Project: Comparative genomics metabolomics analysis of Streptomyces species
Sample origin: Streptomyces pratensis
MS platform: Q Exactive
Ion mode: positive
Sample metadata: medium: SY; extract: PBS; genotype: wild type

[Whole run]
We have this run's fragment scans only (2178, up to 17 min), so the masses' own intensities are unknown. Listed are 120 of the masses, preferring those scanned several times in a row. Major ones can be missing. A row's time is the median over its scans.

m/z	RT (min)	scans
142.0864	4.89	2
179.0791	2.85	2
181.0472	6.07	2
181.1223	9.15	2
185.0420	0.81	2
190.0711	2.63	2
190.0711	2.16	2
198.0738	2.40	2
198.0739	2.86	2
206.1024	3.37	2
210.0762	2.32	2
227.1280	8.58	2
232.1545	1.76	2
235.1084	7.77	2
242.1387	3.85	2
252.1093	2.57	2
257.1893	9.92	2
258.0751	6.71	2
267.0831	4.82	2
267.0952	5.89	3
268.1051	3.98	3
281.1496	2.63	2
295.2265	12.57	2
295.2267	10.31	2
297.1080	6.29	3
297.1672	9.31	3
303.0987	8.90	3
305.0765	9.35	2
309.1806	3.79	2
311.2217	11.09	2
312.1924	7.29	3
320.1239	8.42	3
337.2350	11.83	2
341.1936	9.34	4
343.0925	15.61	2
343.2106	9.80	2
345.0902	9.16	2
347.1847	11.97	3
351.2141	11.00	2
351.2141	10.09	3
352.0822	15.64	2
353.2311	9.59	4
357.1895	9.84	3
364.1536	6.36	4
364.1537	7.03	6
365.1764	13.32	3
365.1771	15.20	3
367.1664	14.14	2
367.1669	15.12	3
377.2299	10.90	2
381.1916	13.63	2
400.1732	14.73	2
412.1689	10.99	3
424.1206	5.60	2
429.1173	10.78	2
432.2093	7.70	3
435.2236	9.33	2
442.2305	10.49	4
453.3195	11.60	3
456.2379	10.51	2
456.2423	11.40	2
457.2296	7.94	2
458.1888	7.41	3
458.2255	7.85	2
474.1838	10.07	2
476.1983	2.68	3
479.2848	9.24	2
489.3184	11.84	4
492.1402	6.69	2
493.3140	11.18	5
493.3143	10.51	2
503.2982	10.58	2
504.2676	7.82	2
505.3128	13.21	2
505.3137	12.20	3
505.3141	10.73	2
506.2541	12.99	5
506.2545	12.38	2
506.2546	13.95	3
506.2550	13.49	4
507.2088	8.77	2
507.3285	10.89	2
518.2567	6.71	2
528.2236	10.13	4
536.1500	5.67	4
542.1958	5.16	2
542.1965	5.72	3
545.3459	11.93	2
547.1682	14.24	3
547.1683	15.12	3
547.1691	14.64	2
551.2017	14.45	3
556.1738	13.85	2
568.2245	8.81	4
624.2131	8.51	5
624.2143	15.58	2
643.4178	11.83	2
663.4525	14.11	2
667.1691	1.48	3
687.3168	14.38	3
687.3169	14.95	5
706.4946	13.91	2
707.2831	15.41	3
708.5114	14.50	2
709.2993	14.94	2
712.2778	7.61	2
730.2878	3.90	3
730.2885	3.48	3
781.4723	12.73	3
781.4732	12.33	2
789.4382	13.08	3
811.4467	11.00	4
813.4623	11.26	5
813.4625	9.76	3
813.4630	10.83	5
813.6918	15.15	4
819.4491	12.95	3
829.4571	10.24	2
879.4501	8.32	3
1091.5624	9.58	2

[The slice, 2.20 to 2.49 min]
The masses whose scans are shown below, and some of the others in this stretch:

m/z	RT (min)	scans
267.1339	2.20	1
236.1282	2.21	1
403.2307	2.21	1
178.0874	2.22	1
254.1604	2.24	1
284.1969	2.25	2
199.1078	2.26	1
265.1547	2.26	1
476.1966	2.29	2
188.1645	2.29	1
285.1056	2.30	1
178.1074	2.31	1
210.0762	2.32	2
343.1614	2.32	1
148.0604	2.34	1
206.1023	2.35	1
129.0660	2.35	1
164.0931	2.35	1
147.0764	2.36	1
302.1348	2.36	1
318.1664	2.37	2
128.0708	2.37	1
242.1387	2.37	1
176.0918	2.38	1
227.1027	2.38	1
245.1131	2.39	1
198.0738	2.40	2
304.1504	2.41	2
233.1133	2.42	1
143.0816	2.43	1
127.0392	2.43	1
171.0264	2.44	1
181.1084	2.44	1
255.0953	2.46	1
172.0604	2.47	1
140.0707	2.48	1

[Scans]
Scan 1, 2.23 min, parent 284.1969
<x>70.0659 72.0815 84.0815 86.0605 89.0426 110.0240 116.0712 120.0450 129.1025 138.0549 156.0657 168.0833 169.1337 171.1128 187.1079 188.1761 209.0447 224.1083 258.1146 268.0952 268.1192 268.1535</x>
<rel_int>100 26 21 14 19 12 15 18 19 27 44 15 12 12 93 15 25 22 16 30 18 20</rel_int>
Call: Best ion formula, uncertain: C14H26N3O3+.
Peaks:
- 70.0659: C4H8N+
- 72.0815: C4H10N+
- 84.0815: C5H10N+
- 86.0605: C4H8NO+
- 110.0240: C5H4NO2+
- 116.0712: C5H10NO2+
- 120.0450: C7H6NO+
- 129.1025: C6H13N2O+
- 138.0549: C7H8NO2+
- 156.0657: C7H10NO3+
- 169.1337: C9H17N2O+
- 171.1128: C8H15N2O2+
- 187.1079: C8H15N2O3+
- 188.1761: C9H22N3O+

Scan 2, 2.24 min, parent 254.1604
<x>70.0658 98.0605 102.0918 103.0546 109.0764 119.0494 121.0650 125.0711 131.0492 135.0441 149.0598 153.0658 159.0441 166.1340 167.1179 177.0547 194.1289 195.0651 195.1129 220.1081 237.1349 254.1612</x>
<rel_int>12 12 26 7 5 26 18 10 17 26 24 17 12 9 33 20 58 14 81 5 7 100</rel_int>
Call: Best ion formula, uncertain: C11H20N5O2+. A better scan would help confirm this.
Peaks:
- 70.0658: C4H8N+
- 98.0605: C5H8NO+
- 102.0918: C5H12NO+
- 103.0546: C8H7+
- 109.0764: C6H9N2+
- 119.0494: C8H7O+
- 121.0650: C8H9O+
- 125.0711: C6H9N2O+
- 135.0441: C8H7O2+
- 153.0658: C7H9N2O2+
- 166.1340: C9H16N3+
- 167.1179: C9H15N2O+
- 194.1289: C10H16N3O+
- 195.1129: C10H15N2O2+
- 237.1349: C11H17N4O2+
- 254.1612: C11H20N5O2+ precursor
Candidates for C11H19N5O2 [M+H]+, with the chance of each:
- Verpacamide A, NC(N)=NCCCC1NC(=O)C2CCCN2C1=O (0.32)
- none of these (0.68)

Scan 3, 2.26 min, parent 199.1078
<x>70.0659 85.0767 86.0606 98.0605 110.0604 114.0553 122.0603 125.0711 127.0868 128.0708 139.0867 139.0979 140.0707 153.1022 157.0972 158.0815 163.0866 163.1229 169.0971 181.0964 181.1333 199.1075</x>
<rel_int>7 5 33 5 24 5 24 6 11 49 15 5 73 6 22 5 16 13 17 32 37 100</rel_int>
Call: The ion is C9H15N2O3+.
Peaks:
- 70.0659: C4H8N+
- 85.0767: C4H9N2+
- 86.0606: C4H8NO+
- 98.0605: C5H8NO+
- 110.0604: C6H8NO+
- 114.0553: C5H8NO2+
- 122.0603: C7H8NO+
- 125.0711: C6H9N2O+
- 127.0868: C6H11N2O+
- 128.0708: C6H10NO2+
- 139.0867: C7H11N2O+
- 140.0707: C7H10NO2+
- 153.1022: C8H13N2O+
- 157.0972: C7H13N2O2+
- 158.0815: C7H12NO3+
- 163.0866: C9H11N2O+
- 169.0971: C8H13N2O2+
- 199.1075: C9H15N2O3+ precursor

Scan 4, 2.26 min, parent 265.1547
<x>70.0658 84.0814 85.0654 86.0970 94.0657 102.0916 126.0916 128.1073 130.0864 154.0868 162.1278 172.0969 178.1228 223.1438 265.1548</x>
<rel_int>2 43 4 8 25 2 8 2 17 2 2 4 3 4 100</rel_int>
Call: The ion is C14H21N2O3+.
Peaks:
- 70.0658: C4H8N+
- 84.0814: C5H10N+
- 85.0654: C5H9O+
- 86.0970: C5H12N+
- 94.0657: C6H8N+
- 102.0916: C5H12NO+
- 126.0916: C7H12NO+
- 128.1073: C7H14NO+
- 130.0864: C6H12NO2+
- 154.0868: C8H12NO2+
- 162.1278: C11H16N+
- 172.0969: C8H14NO3+
- 178.1228: C11H16NO+
- 223.1438: C12H19N2O2+
- 265.1548: C14H21N2O3+ precursor

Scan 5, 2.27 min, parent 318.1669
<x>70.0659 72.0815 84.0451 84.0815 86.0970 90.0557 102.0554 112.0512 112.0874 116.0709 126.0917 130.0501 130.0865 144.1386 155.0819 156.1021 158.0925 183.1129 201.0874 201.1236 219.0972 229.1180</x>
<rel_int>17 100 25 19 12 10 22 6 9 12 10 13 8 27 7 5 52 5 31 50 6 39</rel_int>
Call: Ion C13H24N3O6+, likely [M+H]+ of C13H23N3O6; structure open.
Peaks:
- 70.0659: C4H8N+
- 72.0815: C4H10N+
- 84.0451: C4H6NO+
- 84.0815: C5H10N+
- 86.0970: C5H12N+
- 90.0557: C3H8NO2+
- 102.0554: C4H8NO2+
- 112.0512: C4H6N3O+
- 112.0874: C5H10N3+
- 116.0709: C5H10NO2+
- 126.0917: C7H12NO+
- 130.0501: C5H8NO3+
- 130.0865: C6H12NO2+
- 144.1386: C8H18NO+
- 155.0819: C7H11N2O2+
- 156.1021: C8H14NO2+
- 158.0925: C6H12N3O2+
- 183.1129: C9H15N2O2+
- 201.0874: C8H13N2O4+
- 201.1236: C9H17N2O3+
- 219.0972: C8H15N2O5+
- 229.1180: C10H17N2O4+
Candidates for C13H23N3O6 [M+H]+, with the chance of each:
- Val-Glu-Ala, CC(NC(=O)C(CCC(=O)O)NC(=O)C(N)C(C)C)C(=O)O (0.45)
- Val-Ala-Glu, CC(NC(=O)C(N)C(C)C)C(=O)NC(CCC(=O)O)C(=O)O (0.07)
- none of these (0.48)

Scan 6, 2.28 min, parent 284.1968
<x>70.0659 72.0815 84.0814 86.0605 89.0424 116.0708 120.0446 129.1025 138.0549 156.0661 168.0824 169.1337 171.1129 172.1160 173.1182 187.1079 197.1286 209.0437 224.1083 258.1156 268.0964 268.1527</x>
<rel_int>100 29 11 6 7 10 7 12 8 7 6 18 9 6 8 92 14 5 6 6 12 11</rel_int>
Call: Best ion formula, uncertain: C14H26N3O3+.
Peaks:
- 70.0659: C4H8N+
- 72.0815: C4H10N+
- 84.0814: C5H10N+
- 86.0605: C4H8NO+
- 116.0708: C5H10NO2+
- 120.0446: C7H6NO+
- 129.1025: C6H13N2O+
- 138.0549: C7H8NO2+
- 156.0661: C7H10NO3+
- 169.1337: C9H17N2O+
- 171.1129: C8H15N2O2+
- 173.1182: C9H17O3+
- 187.1079: C8H15N2O3+
- 197.1286: C10H17N2O2+

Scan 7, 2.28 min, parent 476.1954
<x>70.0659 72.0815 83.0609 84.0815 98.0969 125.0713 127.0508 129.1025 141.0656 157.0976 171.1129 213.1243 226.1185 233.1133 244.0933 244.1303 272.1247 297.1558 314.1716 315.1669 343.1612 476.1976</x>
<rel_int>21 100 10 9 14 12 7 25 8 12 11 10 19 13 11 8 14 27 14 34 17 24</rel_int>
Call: Low-mass fragments fit 171.1129 C8H15N2O2+, 157.0976 C7H13N2O2+, 141.0656 C6H9N2O2+, 129.1025 C6H13N2O+, 127.0508 C5H7N2O2+, 125.0713 C6H9N2O+, 98.0969 C6H12N+, 84.0815 C5H10N+, 83.0609 C4H7N2+, 72.0815 C4H10N+.

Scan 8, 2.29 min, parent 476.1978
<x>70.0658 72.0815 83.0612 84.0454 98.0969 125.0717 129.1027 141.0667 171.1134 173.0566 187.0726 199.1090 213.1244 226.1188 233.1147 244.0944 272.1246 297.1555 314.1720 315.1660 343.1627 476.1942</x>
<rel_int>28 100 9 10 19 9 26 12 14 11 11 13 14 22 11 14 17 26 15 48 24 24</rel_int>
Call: Ion C18H30N5O10+, likely [M+H]+ of C18H29N5O10; structure open.
Peaks:
- 70.0658: C4H8N+
- 72.0815: C4H10N+
- 83.0612: C4H7N2+
- 84.0454: C4H6NO+
- 98.0969: C6H12N+
- 125.0717: C6H9N2O+
- 129.1027: C6H13N2O+
- 141.0667: C6H9N2O2+
- 171.1134: C8H15N2O2+
- 173.0566: C6H9N2O4+
- 187.0726: C7H11N2O4+
- 199.1090: C9H15N2O3+
- 213.1244: C10H17N2O3+
- 226.1188: C10H16N3O3+
- 244.0944: C11H16O6+•
- 272.1246: C11H18N3O5+
- 314.1720: C14H24N3O5+
- 343.1627: C14H23N4O6+
- 476.1942: C18H30N5O10+ precursor

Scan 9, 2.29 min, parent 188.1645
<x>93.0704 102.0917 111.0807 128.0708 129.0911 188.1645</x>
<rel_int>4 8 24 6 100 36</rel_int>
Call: The ion is C10H22NO2+.
Peaks:
- 93.0704: C7H9+
- 102.0917: C5H12NO+
- 111.0807: C7H11O+
- 129.0911: C7H13O2+
- 188.1645: C10H22NO2+ precursor
Candidates for C10H22NO2 [M]+, with the chance of each:
- (2-hydroxy-5-methyl-4-oxohexyl)-trimethylazanium, CC(C)C(=O)CC(O)C[N+](C)(C)C (0.17)
- CCCC(=O)CC(O)C[N+](C)(C)C (in silico) (0.13)
- none of these (0.70)

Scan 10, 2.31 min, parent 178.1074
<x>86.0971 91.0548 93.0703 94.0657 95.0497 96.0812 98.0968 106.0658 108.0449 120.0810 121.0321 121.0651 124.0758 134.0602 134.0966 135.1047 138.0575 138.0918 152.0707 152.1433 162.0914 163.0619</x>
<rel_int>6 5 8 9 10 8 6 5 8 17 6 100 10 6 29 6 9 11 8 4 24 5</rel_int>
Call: Best ion formula, uncertain: C7H16NO4+. This ion alone may not settle the call. Some main peaks are unassigned, so the spectrum may be mixed.

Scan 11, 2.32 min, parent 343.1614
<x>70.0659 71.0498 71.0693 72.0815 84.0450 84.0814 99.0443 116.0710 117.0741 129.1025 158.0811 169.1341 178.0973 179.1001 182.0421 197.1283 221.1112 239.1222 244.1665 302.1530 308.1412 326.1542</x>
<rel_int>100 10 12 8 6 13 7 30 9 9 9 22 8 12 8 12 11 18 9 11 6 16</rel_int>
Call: Best ion formula, uncertain: C14H23N4O6+. This ion alone may not settle the call.
Peaks:
- 70.0659: C4H8N+
- 71.0498: C4H7O+
- 72.0815: C4H10N+
- 84.0450: C4H6NO+
- 84.0814: C5H10N+
- 99.0443: C5H7O2+
- 116.0710: C5H10NO2+
- 129.1025: C6H13N2O+
- 158.0811: C7H12NO3+
- 169.1341: C9H17N2O+
- 178.0973: C9H12N3O+
- 182.0421: C3H8N3O6+
- 197.1283: C10H17N2O2+
- 244.1665: C11H22N3O3+

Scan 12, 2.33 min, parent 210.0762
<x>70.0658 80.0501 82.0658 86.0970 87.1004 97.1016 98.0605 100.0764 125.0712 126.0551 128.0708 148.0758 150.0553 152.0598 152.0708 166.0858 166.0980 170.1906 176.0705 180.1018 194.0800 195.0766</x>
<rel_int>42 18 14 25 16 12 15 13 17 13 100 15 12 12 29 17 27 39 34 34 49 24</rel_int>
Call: Best ion formula, uncertain: C10H12NO4+.

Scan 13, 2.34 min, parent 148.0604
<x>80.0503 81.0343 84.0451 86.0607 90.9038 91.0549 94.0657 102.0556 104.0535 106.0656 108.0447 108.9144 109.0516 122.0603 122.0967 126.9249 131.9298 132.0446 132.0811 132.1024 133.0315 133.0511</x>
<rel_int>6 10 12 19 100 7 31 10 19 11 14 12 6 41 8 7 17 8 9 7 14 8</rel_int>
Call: Best ion formula, uncertain: C5H10NO4+. Possibly formed in the source. Some main peaks are unassigned, so the spectrum may be mixed.

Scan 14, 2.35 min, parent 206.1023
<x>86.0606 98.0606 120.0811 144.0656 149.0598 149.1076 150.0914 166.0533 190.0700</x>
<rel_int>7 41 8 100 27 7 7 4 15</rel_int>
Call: Ion C8H16NO5+, likely [M+H]+ of C8H15NO5; structure open.
Peaks:
- 86.0606: C4H8NO+
- 98.0606: C5H8NO+
- 144.0656: C6H10NO3+

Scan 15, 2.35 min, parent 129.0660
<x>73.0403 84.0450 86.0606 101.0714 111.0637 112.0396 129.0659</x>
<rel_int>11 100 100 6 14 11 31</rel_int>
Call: The ion is C5H9N2O2+.
Peaks:
- 73.0403: C2H5N2O+
- 84.0450: C4H6NO+
- 86.0606: C4H8NO+
- 101.0714: C4H9N2O+
- 112.0396: C5H6NO2+
- 129.0659: C5H9N2O2+ precursor

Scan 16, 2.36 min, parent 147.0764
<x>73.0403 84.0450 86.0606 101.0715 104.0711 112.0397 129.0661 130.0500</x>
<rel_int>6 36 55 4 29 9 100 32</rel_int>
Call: Tentative: beta-Ureidoisobutyric acid (C5H10N2O3, [M+H]+), CC(CNC(N)=O)C(=O)O, or a close isomer.
Peaks:
- 73.0403: C2H5N2O+
- 84.0450: C4H6NO+
- 86.0606: C4H8NO+
- 101.0715: C4H9N2O+
- 104.0711: C4H10NO2+
- 112.0397: C5H6NO2+
- 129.0661: C5H9N2O2+

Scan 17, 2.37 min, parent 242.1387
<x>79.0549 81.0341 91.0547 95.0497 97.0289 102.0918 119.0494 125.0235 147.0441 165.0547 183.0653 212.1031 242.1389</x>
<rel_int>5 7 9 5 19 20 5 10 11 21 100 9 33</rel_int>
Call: The ion is C12H20NO4+.
Peaks:
- 79.0549: C6H7+
- 81.0341: C5H5O+
- 91.0547: C7H7+
- 95.0497: C6H7O+
- 97.0289: C5H5O2+
- 102.0918: C5H12NO+
- 119.0494: C8H7O+
- 125.0235: C6H5O3+
- 147.0441: C9H7O2+
- 165.0547: C9H9O3+
- 183.0653: C9H11O4+
- 242.1389: C12H20NO4+ precursor

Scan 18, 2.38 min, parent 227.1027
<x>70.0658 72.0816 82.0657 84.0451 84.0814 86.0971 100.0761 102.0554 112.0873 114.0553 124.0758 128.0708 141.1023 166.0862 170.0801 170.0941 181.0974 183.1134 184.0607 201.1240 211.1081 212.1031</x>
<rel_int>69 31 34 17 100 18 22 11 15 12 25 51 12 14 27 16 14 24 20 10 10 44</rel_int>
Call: The ion is C10H15N2O4+.
Peaks:
- 70.0658: C4H8N+
- 72.0816: C4H10N+
- 82.0657: C5H8N+
- 84.0451: C4H6NO+
- 84.0814: C5H10N+
- 86.0971: C5H12N+
- 100.0761: C5H10NO+
- 102.0554: C4H8NO2+
- 114.0553: C5H8NO2+
- 124.0758: C7H10NO+
- 128.0708: C6H10NO2+
- 141.1023: C7H13N2O+
- 166.0862: C9H12NO2+
- 181.0974: C9H13N2O2+
- 183.1134: C9H15N2O2+
- 184.0607: C8H10NO4+

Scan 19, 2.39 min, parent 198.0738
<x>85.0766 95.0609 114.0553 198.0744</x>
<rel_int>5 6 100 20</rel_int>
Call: Ion C7H13NNaO4+, likely [M+Na]+ of C7H13NO4; structure open.
Peaks:
- 114.0553: C5H8NO2+
- 198.0744: C7H13NNaO4+ precursor

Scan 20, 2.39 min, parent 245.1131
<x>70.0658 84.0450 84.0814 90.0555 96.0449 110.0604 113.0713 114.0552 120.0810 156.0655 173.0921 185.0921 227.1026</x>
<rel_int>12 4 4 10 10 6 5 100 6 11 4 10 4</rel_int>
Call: The ion is C10H17N2O5+. Likely class: Carboxylic acids and derivatives.
Peaks:
- 70.0658: C4H8N+
- 84.0450: C4H6NO+
- 84.0814: C5H10N+
- 90.0555: C3H8NO2+
- 96.0449: C5H6NO+
- 110.0604: C6H8NO+
- 113.0713: C5H9N2O+
- 114.0552: C5H8NO2+
- 120.0810: C8H10N+
- 156.0655: C7H10NO3+
- 173.0921: C7H13N2O3+
- 185.0921: C8H13N2O3+
- 227.1026: C10H15N2O4+

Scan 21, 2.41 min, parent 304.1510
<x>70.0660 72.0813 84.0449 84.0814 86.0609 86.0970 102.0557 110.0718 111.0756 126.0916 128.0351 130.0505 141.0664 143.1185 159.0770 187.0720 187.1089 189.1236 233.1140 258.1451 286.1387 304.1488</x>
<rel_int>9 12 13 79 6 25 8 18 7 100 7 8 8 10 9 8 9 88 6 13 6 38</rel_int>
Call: Ion C12H22N3O6+, likely [M+H]+ of C12H21N3O6; structure open.
Peaks:
- 70.0660: C4H8N+
- 72.0813: C4H10N+
- 84.0449: C4H6NO+
- 84.0814: C5H10N+
- 86.0609: C4H8NO+
- 86.0970: C5H12N+
- 102.0557: C4H8NO2+
- 110.0718: C5H8N3+
- 126.0916: C7H12NO+
- 128.0351: C5H6NO3+
- 130.0505: C5H8NO3+
- 141.0664: C6H9N2O2+
- 143.1185: C7H15N2O+
- 159.0770: C6H11N2O3+
- 187.0720: C7H11N2O4+
- 187.1089: C8H15N2O3+
- 189.1236: C8H17N2O3+
- 233.1140: C9H17N2O5+
- 258.1451: C11H20N3O4+
- 304.1488: C12H22N3O6+ precursor

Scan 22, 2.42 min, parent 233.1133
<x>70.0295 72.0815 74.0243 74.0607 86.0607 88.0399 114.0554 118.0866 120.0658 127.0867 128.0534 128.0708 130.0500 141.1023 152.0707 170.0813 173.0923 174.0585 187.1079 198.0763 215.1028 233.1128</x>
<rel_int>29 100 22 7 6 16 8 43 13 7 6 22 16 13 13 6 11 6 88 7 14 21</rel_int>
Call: Ion C9H17N2O5+, likely [M+H]+ of C9H16N2O5; structure open.
Peaks:
- 70.0295: C3H4NO+
- 72.0815: C4H10N+
- 74.0243: C2H4NO2+
- 74.0607: C3H8NO+
- 86.0607: C4H8NO+
- 88.0399: C3H6NO2+
- 114.0554: C5H8NO2+
- 118.0866: C5H12NO2+
- 120.0658: C4H10NO3+
- 127.0867: C6H11N2O+
- 128.0708: C6H10NO2+
- 130.0500: C5H8NO3+
- 141.1023: C7H13N2O+
- 152.0707: C8H10NO2+
- 170.0813: C8H12NO3+
- 173.0923: C7H13N2O3+
- 187.1079: C8H15N2O3+
- 198.0763: C9H12NO4+
- 215.1028: C9H15N2O4+
- 233.1128: C9H17N2O5+ precursor
Candidates for C9H16N2O5 [M+H]+, with the chance of each:
- CC(C)C(NC(=O)CC(N)C(=O)O)C(=O)O (0.46)
- Aspartyl-Valine, CC(C)C(NC(=O)C(N)CC(=O)O)C(=O)O (0.17)
- none of these (0.37)

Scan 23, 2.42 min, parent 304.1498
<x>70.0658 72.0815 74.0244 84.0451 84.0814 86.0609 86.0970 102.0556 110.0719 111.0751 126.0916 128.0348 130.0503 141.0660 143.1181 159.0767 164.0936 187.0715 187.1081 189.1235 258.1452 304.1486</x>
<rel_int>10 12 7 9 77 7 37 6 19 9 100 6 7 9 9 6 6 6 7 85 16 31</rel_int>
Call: Ion C12H22N3O6+, likely [M+H]+ of C12H21N3O6; structure open.
Peaks:
- 70.0658: C4H8N+
- 72.0815: C4H10N+
- 74.0244: C2H4NO2+
- 84.0451: C4H6NO+
- 84.0814: C5H10N+
- 86.0609: C4H8NO+
- 86.0970: C5H12N+
- 102.0556: C4H8NO2+
- 110.0719: C5H8N3+
- 126.0916: C7H12NO+
- 128.0348: C5H6NO3+
- 130.0503: C5H8NO3+
- 141.0660: C6H9N2O2+
- 143.1181: C7H15N2O+
- 159.0767: C6H11N2O3+
- 187.0715: C7H11N2O4+
- 187.1081: C8H15N2O3+
- 189.1235: C8H17N2O3+
- 258.1452: C11H20N3O4+
- 304.1486: C12H22N3O6+ precursor

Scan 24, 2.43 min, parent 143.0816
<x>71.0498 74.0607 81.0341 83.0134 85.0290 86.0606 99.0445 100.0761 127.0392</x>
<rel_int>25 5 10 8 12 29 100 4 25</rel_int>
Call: The ion is C6H11N2O2+.
Peaks:
- 71.0498: C4H7O+
- 74.0607: C3H8NO+
- 81.0341: C5H5O+
- 83.0134: C4H3O2+
- 85.0290: C4H5O2+
- 86.0606: C4H8NO+
- 99.0445: C5H7O2+
- 100.0761: C5H10NO+

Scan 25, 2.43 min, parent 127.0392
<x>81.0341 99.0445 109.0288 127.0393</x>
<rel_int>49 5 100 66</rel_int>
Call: The ion is C6H7O3+.
Peaks:
- 81.0341: C5H5O+
- 99.0445: C5H7O2+
- 109.0288: C6H5O2+
- 127.0393: C6H7O3+ precursor

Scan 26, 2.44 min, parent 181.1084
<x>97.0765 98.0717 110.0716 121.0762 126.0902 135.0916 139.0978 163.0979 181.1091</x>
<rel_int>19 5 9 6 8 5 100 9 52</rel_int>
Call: Ion C8H13N4O+, likely [M+H]+ of C8H12N4O; structure open.
Peaks:
- 97.0765: C5H9N2+
- 98.0717: C4H8N3+
- 110.0716: C5H8N3+
- 121.0762: C7H9N2+
- 139.0978: C6H11N4+
- 163.0979: C8H11N4+
- 181.1091: C8H13N4O+ precursor

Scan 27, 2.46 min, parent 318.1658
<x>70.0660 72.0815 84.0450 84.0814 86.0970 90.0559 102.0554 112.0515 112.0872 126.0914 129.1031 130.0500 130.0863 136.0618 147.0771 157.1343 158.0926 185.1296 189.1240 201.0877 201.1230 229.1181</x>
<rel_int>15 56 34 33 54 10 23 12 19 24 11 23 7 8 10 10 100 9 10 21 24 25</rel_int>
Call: Ion C13H24N3O6+, likely [M+H]+ of C13H23N3O6; structure open.
Peaks:
- 70.0660: C4H8N+
- 72.0815: C4H10N+
- 84.0450: C4H6NO+
- 84.0814: C5H10N+
- 86.0970: C5H12N+
- 90.0559: C3H8NO2+
- 102.0554: C4H8NO2+
- 112.0515: C4H6N3O+
- 112.0872: C5H10N3+
- 126.0914: C7H12NO+
- 129.1031: C6H13N2O+
- 130.0500: C5H8NO3+
- 130.0863: C6H12NO2+
- 147.0771: C5H11N2O3+
- 157.1343: C8H17N2O+
- 158.0926: C6H12N3O2+
- 185.1296: C9H17N2O2+
- 189.1240: C8H17N2O3+
- 201.0877: C8H13N2O4+
- 201.1230: C9H17N2O3+
- 229.1181: C10H17N2O4+

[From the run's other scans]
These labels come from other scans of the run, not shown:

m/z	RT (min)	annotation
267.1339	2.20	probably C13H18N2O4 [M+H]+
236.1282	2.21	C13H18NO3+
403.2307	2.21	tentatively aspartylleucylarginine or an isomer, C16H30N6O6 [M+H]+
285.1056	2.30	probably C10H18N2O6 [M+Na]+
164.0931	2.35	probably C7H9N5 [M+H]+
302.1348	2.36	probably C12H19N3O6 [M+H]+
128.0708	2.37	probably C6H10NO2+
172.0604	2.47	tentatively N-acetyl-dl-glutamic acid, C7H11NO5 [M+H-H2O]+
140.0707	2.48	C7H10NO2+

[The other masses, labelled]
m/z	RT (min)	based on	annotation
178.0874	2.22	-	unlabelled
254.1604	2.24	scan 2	tentatively C11H20N5O2+
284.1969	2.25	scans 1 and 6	tentatively C14H26N3O3+
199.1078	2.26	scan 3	C9H15N2O3+
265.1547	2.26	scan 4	C14H21N2O3+
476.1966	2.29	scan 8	probably C18H29N5O10 [M+H]+
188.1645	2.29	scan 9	C10H22NO2+
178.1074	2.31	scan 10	tentatively C7H16NO4+ (the spectrum may be mixed)
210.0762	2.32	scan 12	tentatively C10H12NO4+
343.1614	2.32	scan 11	tentatively C14H23N4O6+
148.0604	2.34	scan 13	tentatively C5H10NO4+ (the spectrum may be mixed)
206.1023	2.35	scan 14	probably C8H15NO5 [M+H]+
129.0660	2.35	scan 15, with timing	probably [M+H-H2O]+ of the molecule that gives 147.0764 (tentatively beta-Ureidoisobutyric acid or an isomer)
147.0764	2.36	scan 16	tentatively beta-Ureidoisobutyric acid or an isomer, C5H10N2O3 [M+H]+
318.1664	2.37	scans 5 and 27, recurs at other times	probably C13H23N3O6 [M+H]+ (perhaps background, or a peak's tail)
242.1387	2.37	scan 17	C12H20NO4+
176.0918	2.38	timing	probably [M+H]+ of the molecule that gives 198.0738 (C7H13NO4)
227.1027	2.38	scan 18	C10H15N2O4+
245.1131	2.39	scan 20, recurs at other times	C10H17N2O5+ (perhaps background, or a peak's tail)
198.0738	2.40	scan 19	probably C7H13NO4 [M+Na]+
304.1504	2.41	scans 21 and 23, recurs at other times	probably C12H21N3O6 [M+H]+ (perhaps background, or a peak's tail)
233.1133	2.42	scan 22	probably C9H16N2O5 [M+H]+
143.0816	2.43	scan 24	C6H11N2O2+
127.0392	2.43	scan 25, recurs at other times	C6H7O3+ (perhaps background, or a peak's tail)
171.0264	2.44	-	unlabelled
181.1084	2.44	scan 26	probably C8H12N4O [M+H]+
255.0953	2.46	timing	probably [M+Na]+ of the molecule that gives 233.1133 (C9H16N2O5)

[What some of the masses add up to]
- At 2.36 min, 2 masses probably come from one molecule, tentatively beta-Ureidoisobutyric acid or an isomer (C5H10N2O3): 147.0764 [M+H]+ and 129.0660 [M+H-H2O]+.
- At 2.40 min, 2 masses probably come from one molecule, C7H13NO4: 198.0738 [M+Na]+ and 176.0918 [M+H]+.
- At 2.42 min, 2 masses probably come from one molecule, C9H16N2O5: 233.1133 [M+H]+ and 255.0953 [M+Na]+.